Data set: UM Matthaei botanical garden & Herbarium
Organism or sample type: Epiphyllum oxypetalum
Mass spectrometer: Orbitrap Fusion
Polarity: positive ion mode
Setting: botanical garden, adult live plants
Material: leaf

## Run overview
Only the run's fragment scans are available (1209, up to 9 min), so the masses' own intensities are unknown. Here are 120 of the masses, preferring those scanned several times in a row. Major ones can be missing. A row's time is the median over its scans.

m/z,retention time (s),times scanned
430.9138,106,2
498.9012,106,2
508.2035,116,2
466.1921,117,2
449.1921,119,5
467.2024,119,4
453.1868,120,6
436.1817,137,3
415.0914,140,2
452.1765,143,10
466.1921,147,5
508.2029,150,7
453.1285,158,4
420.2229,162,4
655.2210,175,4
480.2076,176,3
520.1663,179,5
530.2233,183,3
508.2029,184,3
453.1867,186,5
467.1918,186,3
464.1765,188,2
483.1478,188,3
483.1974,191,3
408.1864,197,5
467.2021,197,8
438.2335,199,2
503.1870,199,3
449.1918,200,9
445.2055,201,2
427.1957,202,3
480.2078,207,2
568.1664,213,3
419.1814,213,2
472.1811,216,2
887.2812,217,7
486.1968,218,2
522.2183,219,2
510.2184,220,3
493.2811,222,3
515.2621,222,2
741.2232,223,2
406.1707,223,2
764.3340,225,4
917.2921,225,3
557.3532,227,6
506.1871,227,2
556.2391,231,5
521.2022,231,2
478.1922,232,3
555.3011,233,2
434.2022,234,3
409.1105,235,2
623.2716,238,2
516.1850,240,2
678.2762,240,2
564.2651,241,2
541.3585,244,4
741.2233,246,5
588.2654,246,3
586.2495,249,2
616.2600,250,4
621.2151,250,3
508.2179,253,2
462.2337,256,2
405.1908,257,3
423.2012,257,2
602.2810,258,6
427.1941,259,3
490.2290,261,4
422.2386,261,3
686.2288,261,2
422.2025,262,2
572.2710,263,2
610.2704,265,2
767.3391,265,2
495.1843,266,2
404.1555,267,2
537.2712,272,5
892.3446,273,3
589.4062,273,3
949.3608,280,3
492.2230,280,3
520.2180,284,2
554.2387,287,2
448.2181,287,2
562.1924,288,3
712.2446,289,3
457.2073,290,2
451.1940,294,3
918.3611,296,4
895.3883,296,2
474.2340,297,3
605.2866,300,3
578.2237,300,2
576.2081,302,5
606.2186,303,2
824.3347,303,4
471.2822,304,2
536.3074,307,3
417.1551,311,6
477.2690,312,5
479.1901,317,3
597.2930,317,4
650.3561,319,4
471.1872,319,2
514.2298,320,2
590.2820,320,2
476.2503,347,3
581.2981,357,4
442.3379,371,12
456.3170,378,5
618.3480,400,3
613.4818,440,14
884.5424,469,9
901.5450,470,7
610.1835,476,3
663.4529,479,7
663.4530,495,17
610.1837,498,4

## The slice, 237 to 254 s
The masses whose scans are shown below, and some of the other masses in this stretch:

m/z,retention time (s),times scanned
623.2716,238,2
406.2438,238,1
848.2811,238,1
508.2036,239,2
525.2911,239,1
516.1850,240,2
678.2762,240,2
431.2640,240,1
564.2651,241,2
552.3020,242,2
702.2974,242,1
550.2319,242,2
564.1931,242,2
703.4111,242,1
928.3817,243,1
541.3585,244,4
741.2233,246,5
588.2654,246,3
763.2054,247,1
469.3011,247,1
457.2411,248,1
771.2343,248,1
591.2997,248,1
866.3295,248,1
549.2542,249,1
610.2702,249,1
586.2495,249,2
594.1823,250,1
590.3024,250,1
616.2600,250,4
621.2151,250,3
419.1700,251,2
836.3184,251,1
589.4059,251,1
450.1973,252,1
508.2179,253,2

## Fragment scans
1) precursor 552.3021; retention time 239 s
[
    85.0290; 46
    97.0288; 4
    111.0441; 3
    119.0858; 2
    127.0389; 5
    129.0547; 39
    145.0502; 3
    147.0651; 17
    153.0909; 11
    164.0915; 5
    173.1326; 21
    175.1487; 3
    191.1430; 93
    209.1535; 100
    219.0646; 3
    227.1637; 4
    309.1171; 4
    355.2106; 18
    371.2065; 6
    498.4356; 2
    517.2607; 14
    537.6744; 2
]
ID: C25H46NO12+; most likely C25H42O12 as [M+NH4]+. No structure assigned. (p = 0.93).
Fragment ions:
  371.2065 = C19H31O7+ loss of C6H15NO5
  355.2106 = C19H31O6+ loss of C6H15NO6
  309.1171 = C12H21O9+
  209.1535 = C13H21O2+
  191.1430 = C13H19O+
  173.1326 = C13H17+
  164.0915 = C6H14NO4+
  153.0909 = C9H13O2+
  147.0651 = C6H11O4+
  129.0547 = C6H9O3+
  127.0389 = C6H7O3+
  85.0290 = C4H5O2+

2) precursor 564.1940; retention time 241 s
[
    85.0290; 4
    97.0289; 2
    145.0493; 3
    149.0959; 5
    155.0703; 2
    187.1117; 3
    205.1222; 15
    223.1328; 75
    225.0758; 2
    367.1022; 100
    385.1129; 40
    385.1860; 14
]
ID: C23H34NO15+; most likely C23H30O15 as [M+NH4]+. No structure assigned. A better scan would help confirm this. (p = 0.79).
Fragment ions:
  385.1860 = C19H29O8+ loss of C4H5NO7
  385.1129 = C17H21O10+ loss of C6H13NO5
  367.1022 = C17H19O9+ loss of C6H15NO6
  223.1328 = C13H19O3+
  205.1222 = C13H17O2+
  149.0959 = C10H13O+
  85.0290 = C4H5O2+

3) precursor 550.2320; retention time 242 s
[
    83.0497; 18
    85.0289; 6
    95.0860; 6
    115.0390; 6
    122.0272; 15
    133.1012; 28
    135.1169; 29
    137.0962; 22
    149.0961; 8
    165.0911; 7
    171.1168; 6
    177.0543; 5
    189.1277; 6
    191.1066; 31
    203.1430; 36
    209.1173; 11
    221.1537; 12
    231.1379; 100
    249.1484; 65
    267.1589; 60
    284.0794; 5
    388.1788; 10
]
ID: C24H40NO11S+; most likely C24H39NO11S as [M+H]+. No structure assigned. (p = 0.93).
Fragment ions:
  388.1788 = C18H30NO6S+ loss of C6H10O5
  284.0794 = C9H18NO7S+
  267.1589 = C15H23O4+
  249.1484 = C15H21O3+
  231.1379 = C15H19O2+
  221.1537 = C14H21O2+
  209.1173 = C12H17O3+
  203.1430 = C14H19O+
  191.1066 = C12H15O2+
  189.1277 = C13H17O+
  177.0543 = C10H9O3+
  171.1168 = C13H15+
  165.0911 = C10H13O2+
  149.0961 = C10H13O+
  137.0962 = C9H13O+
  135.1169 = C10H15+
  133.1012 = C10H13+
  122.0272 = C3H8NO2S+
  115.0390 = C5H7O3+
  95.0860 = C7H11+
  85.0289 = C4H5O2+
  83.0497 = C5H7O+

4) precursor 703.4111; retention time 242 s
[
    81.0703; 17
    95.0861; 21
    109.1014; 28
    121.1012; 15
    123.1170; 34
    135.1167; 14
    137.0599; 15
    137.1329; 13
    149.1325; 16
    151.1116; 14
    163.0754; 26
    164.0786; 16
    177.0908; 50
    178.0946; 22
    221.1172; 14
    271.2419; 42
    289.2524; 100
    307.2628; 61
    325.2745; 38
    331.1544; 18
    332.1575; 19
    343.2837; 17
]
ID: Best ion formula, uncertain: C32H63O16+. Another ion of the same compound would help confirm this. (p = 0.50).
Fragment ions:
  343.2837 = C20H39O4+
  332.1575 = C26H20+•
  331.1544 = C19H23O5+
  325.2745 = C20H37O3+
  307.2628 = C20H35O2+
  289.2524 = C20H33O+
  271.2419 = C20H31+
  221.1172 = C13H17O3+
  177.0908 = C11H13O2+
  163.0754 = C10H11O2+
  151.1116 = C10H15O+
  149.1325 = C11H17+
  137.1329 = C10H17+
  137.0599 = C8H9O2+
  135.1167 = C10H15+
  123.1170 = C9H15+
  121.1012 = C9H13+
  109.1014 = C8H13+
  95.0861 = C7H11+
  81.0703 = C6H9+

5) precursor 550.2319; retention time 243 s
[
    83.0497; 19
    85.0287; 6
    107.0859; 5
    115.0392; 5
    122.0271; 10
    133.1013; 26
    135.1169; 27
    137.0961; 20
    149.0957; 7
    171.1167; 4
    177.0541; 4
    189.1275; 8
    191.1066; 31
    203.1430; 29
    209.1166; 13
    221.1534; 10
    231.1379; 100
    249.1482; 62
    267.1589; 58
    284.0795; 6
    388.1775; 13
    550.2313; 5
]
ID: C24H40NO11S+; most likely C24H39NO11S as [M+H]+. No structure assigned. (p = 0.93).
Fragment ions:
  550.2313 = precursor
  388.1775 = C18H30NO6S+ loss of C6H10O5
  284.0795 = C9H18NO7S+
  267.1589 = C15H23O4+
  249.1482 = C15H21O3+
  231.1379 = C15H19O2+
  221.1534 = C14H21O2+
  209.1166 = C12H17O3+
  203.1430 = C14H19O+
  191.1066 = C12H15O2+
  189.1275 = C13H17O+
  177.0541 = C10H9O3+
  171.1167 = C13H15+
  149.0957 = C10H13O+
  137.0961 = C9H13O+
  135.1169 = C10H15+
  133.1013 = C10H13+
  122.0271 = C3H8NO2S+
  115.0392 = C5H7O3+
  107.0859 = C8H11+
  85.0287 = C4H5O2+
  83.0497 = C5H7O+

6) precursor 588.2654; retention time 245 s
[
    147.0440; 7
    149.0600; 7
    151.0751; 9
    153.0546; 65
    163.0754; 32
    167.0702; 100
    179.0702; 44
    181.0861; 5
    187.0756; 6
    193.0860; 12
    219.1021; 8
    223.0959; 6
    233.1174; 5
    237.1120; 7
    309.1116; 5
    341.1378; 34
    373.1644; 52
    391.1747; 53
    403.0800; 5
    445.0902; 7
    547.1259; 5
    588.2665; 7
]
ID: C27H42NO13+; most likely C27H38O13 as [M+NH4]+. No structure assigned. (p = 0.96).
Fragment ions:
  588.2665 = precursor
  391.1747 = C21H27O7+ loss of C6H15NO6
  309.1116 = C19H17O4+
  237.1120 = C13H17O4+
  233.1174 = C14H17O3+
  223.0959 = C12H15O4+
  219.1021 = C13H15O3+
  193.0860 = C11H13O3+
  187.0756 = C12H11O2+
  181.0861 = C10H13O3+
  179.0702 = C10H11O3+
  167.0702 = C9H11O3+
  163.0754 = C10H11O2+
  153.0546 = C8H9O3+
  151.0751 = C9H11O2+
  149.0600 = C9H9O2+
  147.0440 = C9H7O2+

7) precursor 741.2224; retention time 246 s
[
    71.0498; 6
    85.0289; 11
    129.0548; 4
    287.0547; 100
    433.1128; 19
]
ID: C33H41O19+; most likely C33H40O19 as [M+H]+. No structure assigned. (p = 1.00).
Structure candidates for C33H40O19 [M+H]+, most likely first:
  Kaempferol-3-Glucoside-2''-Rhamnoside-7-Rhamnoside, CC1OC(Oc2cc(O)c3c(=O)c(OC4OC(CO)C(O)C(O)C4OC4OC(C)C(O)C(O)C4O)c(-c4ccc(O)cc4)oc3c2)C(O)C(O)C1O 0.16
  CC1OC(Oc2cc(O)c3c(=O)c(OC4OC(C)C(O)C(O)C4OC4OC(CO)C(O)C(O)C4O)c(-c4ccc(O)cc4)oc3c2)C(O)C(O)C1O 0.10
  CC1OC(Oc2c(-c3ccc(O)cc3)oc3cc(OC4OC(CO)C(O)C(O)C4OC4OC(C)C(O)C(O)C4O)cc(O)c3c2=O)C(O)C(O)C1O 0.09
  CC1OC(Oc2cc(O)c3c(=O)c(OC4OC(C)C(OC5OC(CO)C(O)C(O)C5O)C(O)C4O)c(-c4ccc(O)cc4)oc3c2)C(O)C(O)C1O 0.08
  none of these 0.57
Fragment ions:
  433.1128 = C21H21O10+
  287.0547 = C15H11O6+
  129.0548 = C6H9O3+
  85.0289 = C4H5O2+
  71.0498 = C4H7O+

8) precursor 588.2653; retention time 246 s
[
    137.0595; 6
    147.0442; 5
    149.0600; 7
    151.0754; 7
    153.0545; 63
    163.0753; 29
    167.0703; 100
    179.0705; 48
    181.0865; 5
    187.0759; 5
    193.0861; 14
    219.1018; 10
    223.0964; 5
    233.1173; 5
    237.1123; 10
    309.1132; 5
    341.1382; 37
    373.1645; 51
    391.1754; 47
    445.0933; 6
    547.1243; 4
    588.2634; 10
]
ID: C27H42NO13+; most likely C27H38O13 as [M+NH4]+. No structure assigned. (p = 0.96).
Fragment ions:
  588.2634 = precursor
  391.1754 = C21H27O7+ loss of C6H15NO6
  309.1132 = C19H17O4+
  237.1123 = C13H17O4+
  233.1173 = C14H17O3+
  223.0964 = C12H15O4+
  219.1018 = C13H15O3+
  193.0861 = C11H13O3+
  187.0759 = C12H11O2+
  181.0865 = C10H13O3+
  179.0705 = C10H11O3+
  167.0703 = C9H11O3+
  163.0753 = C10H11O2+
  153.0545 = C8H9O3+
  151.0754 = C9H11O2+
  149.0600 = C9H9O2+
  147.0442 = C9H7O2+
  137.0595 = C8H9O2+

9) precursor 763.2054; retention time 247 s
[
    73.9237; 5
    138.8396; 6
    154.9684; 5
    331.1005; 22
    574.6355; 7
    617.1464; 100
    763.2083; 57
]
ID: Comes out with scan 7, and together they fit one molecule, C33H40O19, as [M+H]+ there and [M+Na]+ here. The ion is then C33H40NaO19+.
Structure candidates for C33H40O19 [M+Na]+, most likely first:
  CC1OC(Oc2c(-c3ccc(O)cc3)oc3cc(OC4OC(CO)C(O)C(O)C4OC4OC(C)C(O)C(O)C4O)cc(O)c3c2=O)C(O)C(O)C1O 0.20
  CC1OC(OCC2OC(Oc3c(-c4ccc(O)cc4)oc4cc(C5OC(CO)C(O)C(O)C5O)cc(O)c4c3=O)C(O)C(O)C2O)C(O)C(O)C1O 0.10
  CC1OC(Oc2cc(O)c3c(=O)c(O)c(-c4ccc(OC5C(CO)OC(OC6C(C)OC(O)C(O)C6O)C(O)C5O)cc4)oc3c2)C(O)C(O)C1O 0.06
  none of these 0.64
Fragment ions:
  763.2083 = precursor
  617.1464 = C27H30NaO15+ loss of C6H10O4
  331.1005 = C12H20NaO9+

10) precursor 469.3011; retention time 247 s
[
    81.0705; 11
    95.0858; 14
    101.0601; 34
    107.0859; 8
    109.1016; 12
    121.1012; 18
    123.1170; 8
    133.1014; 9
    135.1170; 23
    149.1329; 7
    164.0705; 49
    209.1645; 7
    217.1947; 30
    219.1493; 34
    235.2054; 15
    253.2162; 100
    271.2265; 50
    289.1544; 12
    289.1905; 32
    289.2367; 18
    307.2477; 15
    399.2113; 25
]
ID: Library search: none. Formula: undetermined. Losses from the precursor: C6H10O5 to 307.2477, C6H12O6 to 289.2367. Fragments with one fitting formula: 149.1329 C11H17+, 135.1170 C10H15+, 133.1014 C10H13+, 123.1170 C9H15+, 121.1012 C9H13+, 109.1016 C8H13+, 107.0859 C8H11+, 101.0601 C5H9O2+, 95.0858 C7H11+, 81.0705 C6H9+.

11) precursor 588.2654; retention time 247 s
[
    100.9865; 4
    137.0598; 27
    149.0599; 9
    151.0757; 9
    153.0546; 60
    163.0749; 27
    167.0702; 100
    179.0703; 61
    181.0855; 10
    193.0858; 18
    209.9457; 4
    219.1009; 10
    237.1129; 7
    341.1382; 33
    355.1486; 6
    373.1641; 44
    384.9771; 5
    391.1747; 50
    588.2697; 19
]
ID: C27H42NO13+; most likely C27H38O13 as [M+NH4]+. No structure assigned. (p = 0.95).
Fragment ions:
  588.2697 = precursor
  391.1747 = C21H27O7+ loss of C6H15NO6
  237.1129 = C13H17O4+
  219.1009 = C13H15O3+
  193.0858 = C11H13O3+
  181.0855 = C10H13O3+
  179.0703 = C10H11O3+
  167.0702 = C9H11O3+
  163.0749 = C10H11O2+
  153.0546 = C8H9O3+
  151.0757 = C9H11O2+
  149.0599 = C9H9O2+
  137.0598 = C8H9O2+

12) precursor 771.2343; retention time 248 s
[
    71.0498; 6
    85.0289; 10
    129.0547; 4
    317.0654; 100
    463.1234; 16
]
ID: Tentatively COc1cc(-c2oc3cc(OC4OC(COC5OC(C)C(O)C(O)C5O)C(O)C(O)C4O)cc(O)c3c(=O)c2OC2OC(C)C(O)C(O)C2O)ccc1O or a related isomer (C34H42O20, [M+H]+). (p = 0.52).
Fragment ions:
  463.1234 = C22H23O11+
  317.0654 = C16H13O7+
  85.0289 = C4H5O2+
  71.0498 = C4H7O+

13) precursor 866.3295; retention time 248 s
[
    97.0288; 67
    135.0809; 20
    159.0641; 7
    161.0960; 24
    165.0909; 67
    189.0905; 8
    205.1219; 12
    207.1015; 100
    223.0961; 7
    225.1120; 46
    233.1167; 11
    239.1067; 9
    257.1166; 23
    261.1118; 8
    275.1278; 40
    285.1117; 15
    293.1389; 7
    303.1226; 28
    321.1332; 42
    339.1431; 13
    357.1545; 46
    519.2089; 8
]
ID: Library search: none. Formula: undetermined. Fragments with one fitting formula: 135.0809 C9H11O+, 97.0288 C5H5O2+.

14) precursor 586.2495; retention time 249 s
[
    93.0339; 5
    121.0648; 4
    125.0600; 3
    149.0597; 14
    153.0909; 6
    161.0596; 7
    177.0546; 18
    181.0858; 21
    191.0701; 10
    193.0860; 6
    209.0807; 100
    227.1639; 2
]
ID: Tentatively Citrusin B, COc1cc(C(O)C(CO)Oc2c(OC)cc(C=CCO)cc2OC)ccc1OC1OC(CO)C(O)C(O)C1O or a related isomer (C27H36O13, [M+NH4]+). (p = 0.52).
Structure candidates for C27H36O13 [M+NH4]+, most likely first:
  Citrusin B, COc1cc(C(O)C(CO)Oc2c(OC)cc(C=CCO)cc2OC)ccc1OC1OC(CO)C(O)C(O)C1O 0.30
  Guaiacylglycerol beta-sinapyl ether 7-O-glucoside, COc1cc(C(OC2OC(CO)C(O)C(O)C2O)C(CO)Oc2c(OC)cc(C=CCO)cc2OC)ccc1O 0.11
  COc1cc(C(O)C(CO)Oc2c(OC)cc(C=CCOC3OC(CO)C(O)C(O)C3O)cc2OC)ccc1O 0.03
  none of these 0.56
Fragment ions:
  209.0807 = C11H13O4+
  193.0860 = C11H13O3+
  191.0701 = C11H11O3+
  181.0858 = C10H13O3+
  177.0546 = C10H9O3+
  161.0596 = C10H9O2+
  153.0909 = C9H13O2+
  149.0597 = C9H9O2+
  93.0339 = C6H5O+

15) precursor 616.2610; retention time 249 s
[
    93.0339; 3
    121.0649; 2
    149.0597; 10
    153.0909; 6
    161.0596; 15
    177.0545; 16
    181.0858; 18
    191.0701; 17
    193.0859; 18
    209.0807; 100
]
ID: Tentatively COc1cc(C=CCO)cc(OC)c1OC(CO)C(O)c1cc(OC)c(OC2OC(CO)C(O)C(O)C2O)c(OC)c1 or a related isomer (C28H38O14, [M+NH4]+). (p = 0.52).
Structure candidates for C28H38O14 [M+NH4]+, most likely first:
  COc1cc(C=CCO)cc(OC)c1OC(CO)C(O)c1cc(OC)c(OC2OC(CO)C(O)C(O)C2O)c(OC)c1 0.11
  COc1cc(C(O)C(COC2OC(CO)C(O)C(O)C2O)Oc2c(OC)cc(C=CCO)cc2OC)cc(OC)c1O 0.09
  COc1cc(C(O)C(CO)Oc2c(OC)cc(C=CCOC3OC(CO)C(O)C(O)C3O)cc2OC)cc(OC)c1O 0.04
  COc1cc(C(O)C(COC2C(O)OC(CO)C(O)C2O)Oc2c(OC)cc(C=CCO)cc2OC)cc(OC)c1O 0.03
  none of these 0.73
Fragment ions:
  209.0807 = C11H13O4+
  193.0859 = C11H13O3+
  191.0701 = C11H11O3+
  181.0858 = C10H13O3+
  177.0545 = C10H9O3+
  161.0596 = C10H9O2+
  153.0909 = C9H13O2+
  149.0597 = C9H9O2+

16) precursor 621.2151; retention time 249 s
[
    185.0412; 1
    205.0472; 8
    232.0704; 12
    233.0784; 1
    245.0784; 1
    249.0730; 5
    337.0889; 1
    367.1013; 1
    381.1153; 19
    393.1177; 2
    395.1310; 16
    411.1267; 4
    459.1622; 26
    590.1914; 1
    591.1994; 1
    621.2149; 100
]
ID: Comes out with scan 15, and together they fit one molecule, C28H38O14, as [M+NH4]+ there and [M+Na]+ here. So this ion is probably C28H38NaO14+.
Structure candidates for C28H38O14 [M+Na]+, most likely first:
  COc1cc(C=CCO)cc(OC)c1OC(CO)C(O)c1cc(OC)c(OC2OC(CO)C(O)C(O)C2O)c(OC)c1 0.44
  COc1cc(C(O)C(COC2OC(CO)C(O)C(O)C2O)Oc2c(OC)cc(CC=CO)cc2OC)cc(OC)c1O 0.04
  COc1cc(OC(CO)C(O)c2cc(OC)c(OC3OC(CO)C(O)C(O)C3O)c(OC)c2)c(OC)cc1C=CCO 0.04
  none of these 0.48
Fragment ions:
  621.2149 = precursor
  459.1622 = C22H28NaO9+ loss of C6H10O5
  411.1267 = C17H24NaO10+
  395.1310 = C17H24NaO9+
  393.1177 = C19H21O9+
  381.1153 = C16H22NaO9+
  249.0730 = C11H14NaO5+
  233.0784 = C11H14NaO4+
  232.0704 = C11H13NaO4+•
  205.0472 = C9H10NaO4+

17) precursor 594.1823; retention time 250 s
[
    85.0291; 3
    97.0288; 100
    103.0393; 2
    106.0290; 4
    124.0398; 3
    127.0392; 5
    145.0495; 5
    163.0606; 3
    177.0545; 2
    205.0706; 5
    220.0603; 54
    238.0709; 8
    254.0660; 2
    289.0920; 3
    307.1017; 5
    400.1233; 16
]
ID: Best ion formula, uncertain: C27H32NO14+. (p = 0.65).
Fragment ions:
  400.1233 = C17H22NO10+ loss of C10H10O4
  307.1017 = C12H19O9+
  238.0709 = C11H12NO5+
  220.0603 = C11H10NO4+
  205.0706 = C8H13O6+
  145.0495 = C6H9O4+
  127.0392 = C6H7O3+
  97.0288 = C5H5O2+

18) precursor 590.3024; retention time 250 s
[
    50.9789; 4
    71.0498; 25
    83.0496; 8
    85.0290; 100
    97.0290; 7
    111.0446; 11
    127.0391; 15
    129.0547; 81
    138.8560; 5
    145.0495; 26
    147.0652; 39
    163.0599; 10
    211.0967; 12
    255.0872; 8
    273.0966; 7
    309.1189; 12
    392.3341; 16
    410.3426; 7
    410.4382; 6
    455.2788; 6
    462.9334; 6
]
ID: C24H48NO15+; most likely C24H44O15 as [M+NH4]+. No structure assigned. (p = 0.98).
Fragment ions:
  309.1189 = C12H21O9+
  273.0966 = C12H17O7+
  255.0872 = C12H15O6+
  211.0967 = C11H15O4+
  163.0599 = C6H11O5+
  147.0652 = C6H11O4+
  145.0495 = C6H9O4+
  129.0547 = C6H9O3+
  127.0391 = C6H7O3+
  111.0446 = C6H7O2+
  97.0290 = C5H5O2+
  85.0290 = C4H5O2+
  83.0496 = C5H7O+
  71.0498 = C4H7O+

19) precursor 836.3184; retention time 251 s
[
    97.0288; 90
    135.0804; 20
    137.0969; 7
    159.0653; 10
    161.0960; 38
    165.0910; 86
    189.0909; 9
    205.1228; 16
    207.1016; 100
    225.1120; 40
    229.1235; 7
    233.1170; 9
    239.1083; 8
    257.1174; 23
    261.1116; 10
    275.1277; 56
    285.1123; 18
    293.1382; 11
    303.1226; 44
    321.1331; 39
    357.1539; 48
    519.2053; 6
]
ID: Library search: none. Formula: undetermined. Fragments with one fitting formula: 159.0653 C7H11O4+, 135.0804 C9H11O+, 97.0288 C5H5O2+.

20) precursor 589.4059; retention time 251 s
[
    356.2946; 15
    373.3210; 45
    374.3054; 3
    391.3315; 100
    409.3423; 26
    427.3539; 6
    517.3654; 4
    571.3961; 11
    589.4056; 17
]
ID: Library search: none. Formula: undetermined. Losses from the precursor: H2O to 571.3961, C6H12O6 to 409.3423.

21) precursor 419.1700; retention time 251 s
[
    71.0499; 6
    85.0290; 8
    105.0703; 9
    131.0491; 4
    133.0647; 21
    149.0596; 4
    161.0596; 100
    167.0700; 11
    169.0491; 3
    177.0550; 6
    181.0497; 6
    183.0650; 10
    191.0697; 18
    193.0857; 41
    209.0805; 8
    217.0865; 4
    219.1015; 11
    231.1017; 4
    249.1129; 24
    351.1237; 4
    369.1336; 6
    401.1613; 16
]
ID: The ion is C22H27O8+. (p = 1.00).
Fragment ions:
  401.1613 = C22H25O7+ loss of H2O
  369.1336 = C21H21O6+
  249.1129 = C14H17O4+ loss of C8H10O4
  231.1017 = C14H15O3+ loss of C8H12O5
  219.1015 = C13H15O3+
  209.0805 = C11H13O4+
  193.0857 = C11H13O3+
  191.0697 = C11H11O3+
  183.0650 = C9H11O4+
  181.0497 = C9H9O4+
  177.0550 = C10H9O3+
  167.0700 = C9H11O3+
  161.0596 = C10H9O2+
  133.0647 = C9H9O+
  105.0703 = C8H9+
  85.0290 = C4H5O2+
  71.0499 = C4H7O+

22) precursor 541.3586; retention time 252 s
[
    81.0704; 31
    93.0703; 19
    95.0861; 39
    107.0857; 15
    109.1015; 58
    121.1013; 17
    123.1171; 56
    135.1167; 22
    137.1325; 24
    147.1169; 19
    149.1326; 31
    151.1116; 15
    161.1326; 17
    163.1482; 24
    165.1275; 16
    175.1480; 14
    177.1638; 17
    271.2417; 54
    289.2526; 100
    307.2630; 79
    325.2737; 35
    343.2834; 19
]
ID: C26H53O11+; most likely C26H52O11 as [M+H]+. No structure assigned. A better scan would help confirm this. (p = 0.75).
Fragment ions:
  343.2834 = C20H39O4+ loss of C6H14O7
  289.2526 = C20H33O+
  271.2417 = C20H31+
  177.1638 = C13H21+
  175.1480 = C13H19+
  165.1275 = C11H17O+
  163.1482 = C12H19+
  161.1326 = C12H17+
  151.1116 = C10H15O+
  149.1326 = C11H17+
  147.1169 = C11H15+
  137.1325 = C10H17+
  135.1167 = C10H15+
  123.1171 = C9H15+
  121.1013 = C9H13+
  109.1015 = C8H13+
  107.0857 = C8H11+
  95.0861 = C7H11+
  93.0703 = C7H9+
  81.0704 = C6H9+

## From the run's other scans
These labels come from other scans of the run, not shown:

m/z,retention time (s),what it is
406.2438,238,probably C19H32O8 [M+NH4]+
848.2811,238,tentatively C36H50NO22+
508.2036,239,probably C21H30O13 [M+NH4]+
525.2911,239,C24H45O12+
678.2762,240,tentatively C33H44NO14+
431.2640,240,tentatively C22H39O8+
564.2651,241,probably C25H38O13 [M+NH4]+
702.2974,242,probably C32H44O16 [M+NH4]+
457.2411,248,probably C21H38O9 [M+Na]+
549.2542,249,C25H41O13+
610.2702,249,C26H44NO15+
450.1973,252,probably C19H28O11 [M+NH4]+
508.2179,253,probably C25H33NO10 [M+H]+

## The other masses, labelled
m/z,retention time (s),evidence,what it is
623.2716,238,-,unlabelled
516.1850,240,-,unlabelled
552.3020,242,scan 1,probably C25H42O12 [M+NH4]+
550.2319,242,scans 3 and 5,probably C24H39NO11S [M+H]+
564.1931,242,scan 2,probably C23H30O15 [M+NH4]+
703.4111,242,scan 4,tentatively C32H63O16+
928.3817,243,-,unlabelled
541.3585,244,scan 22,probably C26H52O11 [M+H]+
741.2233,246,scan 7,probably C33H40O19 [M+H]+
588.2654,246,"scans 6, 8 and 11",probably C27H38O13 [M+NH4]+
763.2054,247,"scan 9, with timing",probably [M+Na]+ of the molecule that gives 741.2233 (C33H40O19)
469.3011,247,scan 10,unlabelled
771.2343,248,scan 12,"tentatively COc1cc(-c2oc3cc(OC4OC(COC5OC(C)C(O)C(O)C5O)C(O)C(O)C4O)cc(O)c3c(=O)c2OC2OC(C)C(O)C(O)C2O)ccc1O or an isomer, C34H42O20 [M+H]+"
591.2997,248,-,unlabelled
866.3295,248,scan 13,unlabelled
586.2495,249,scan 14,"tentatively Citrusin B or an isomer, C27H36O13 [M+NH4]+"
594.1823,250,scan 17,tentatively C27H32NO14+
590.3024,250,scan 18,probably C24H44O15 [M+NH4]+
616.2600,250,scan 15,"tentatively COc1cc(C=CCO)cc(OC)c1OC(CO)C(O)c1cc(OC)c(OC2OC(CO)C(O)C(O)C2O)c(OC)c1 or an isomer, C28H38O14 [M+NH4]+"
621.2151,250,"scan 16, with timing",probably [M+Na]+ of the molecule that gives 616.2600 (C28H38O14)
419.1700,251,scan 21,C22H27O8+
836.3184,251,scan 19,unlabelled
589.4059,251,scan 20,unlabelled

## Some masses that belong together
- At 246 s, 2 masses probably come from one molecule, C33H40O19: 741.2233 [M+H]+ and 763.2054 [M+Na]+.
- At 250 s, 2 masses probably come from one molecule, tentatively COc1cc(C=CCO)cc(OC)c1OC(CO)C(O)c1cc(OC)c(OC2OC(CO)C(O)C(O)C2O)c(OC)c1 or an isomer (C28H38O14): 616.2600 [M+NH4]+ and 621.2151 [M+Na]+.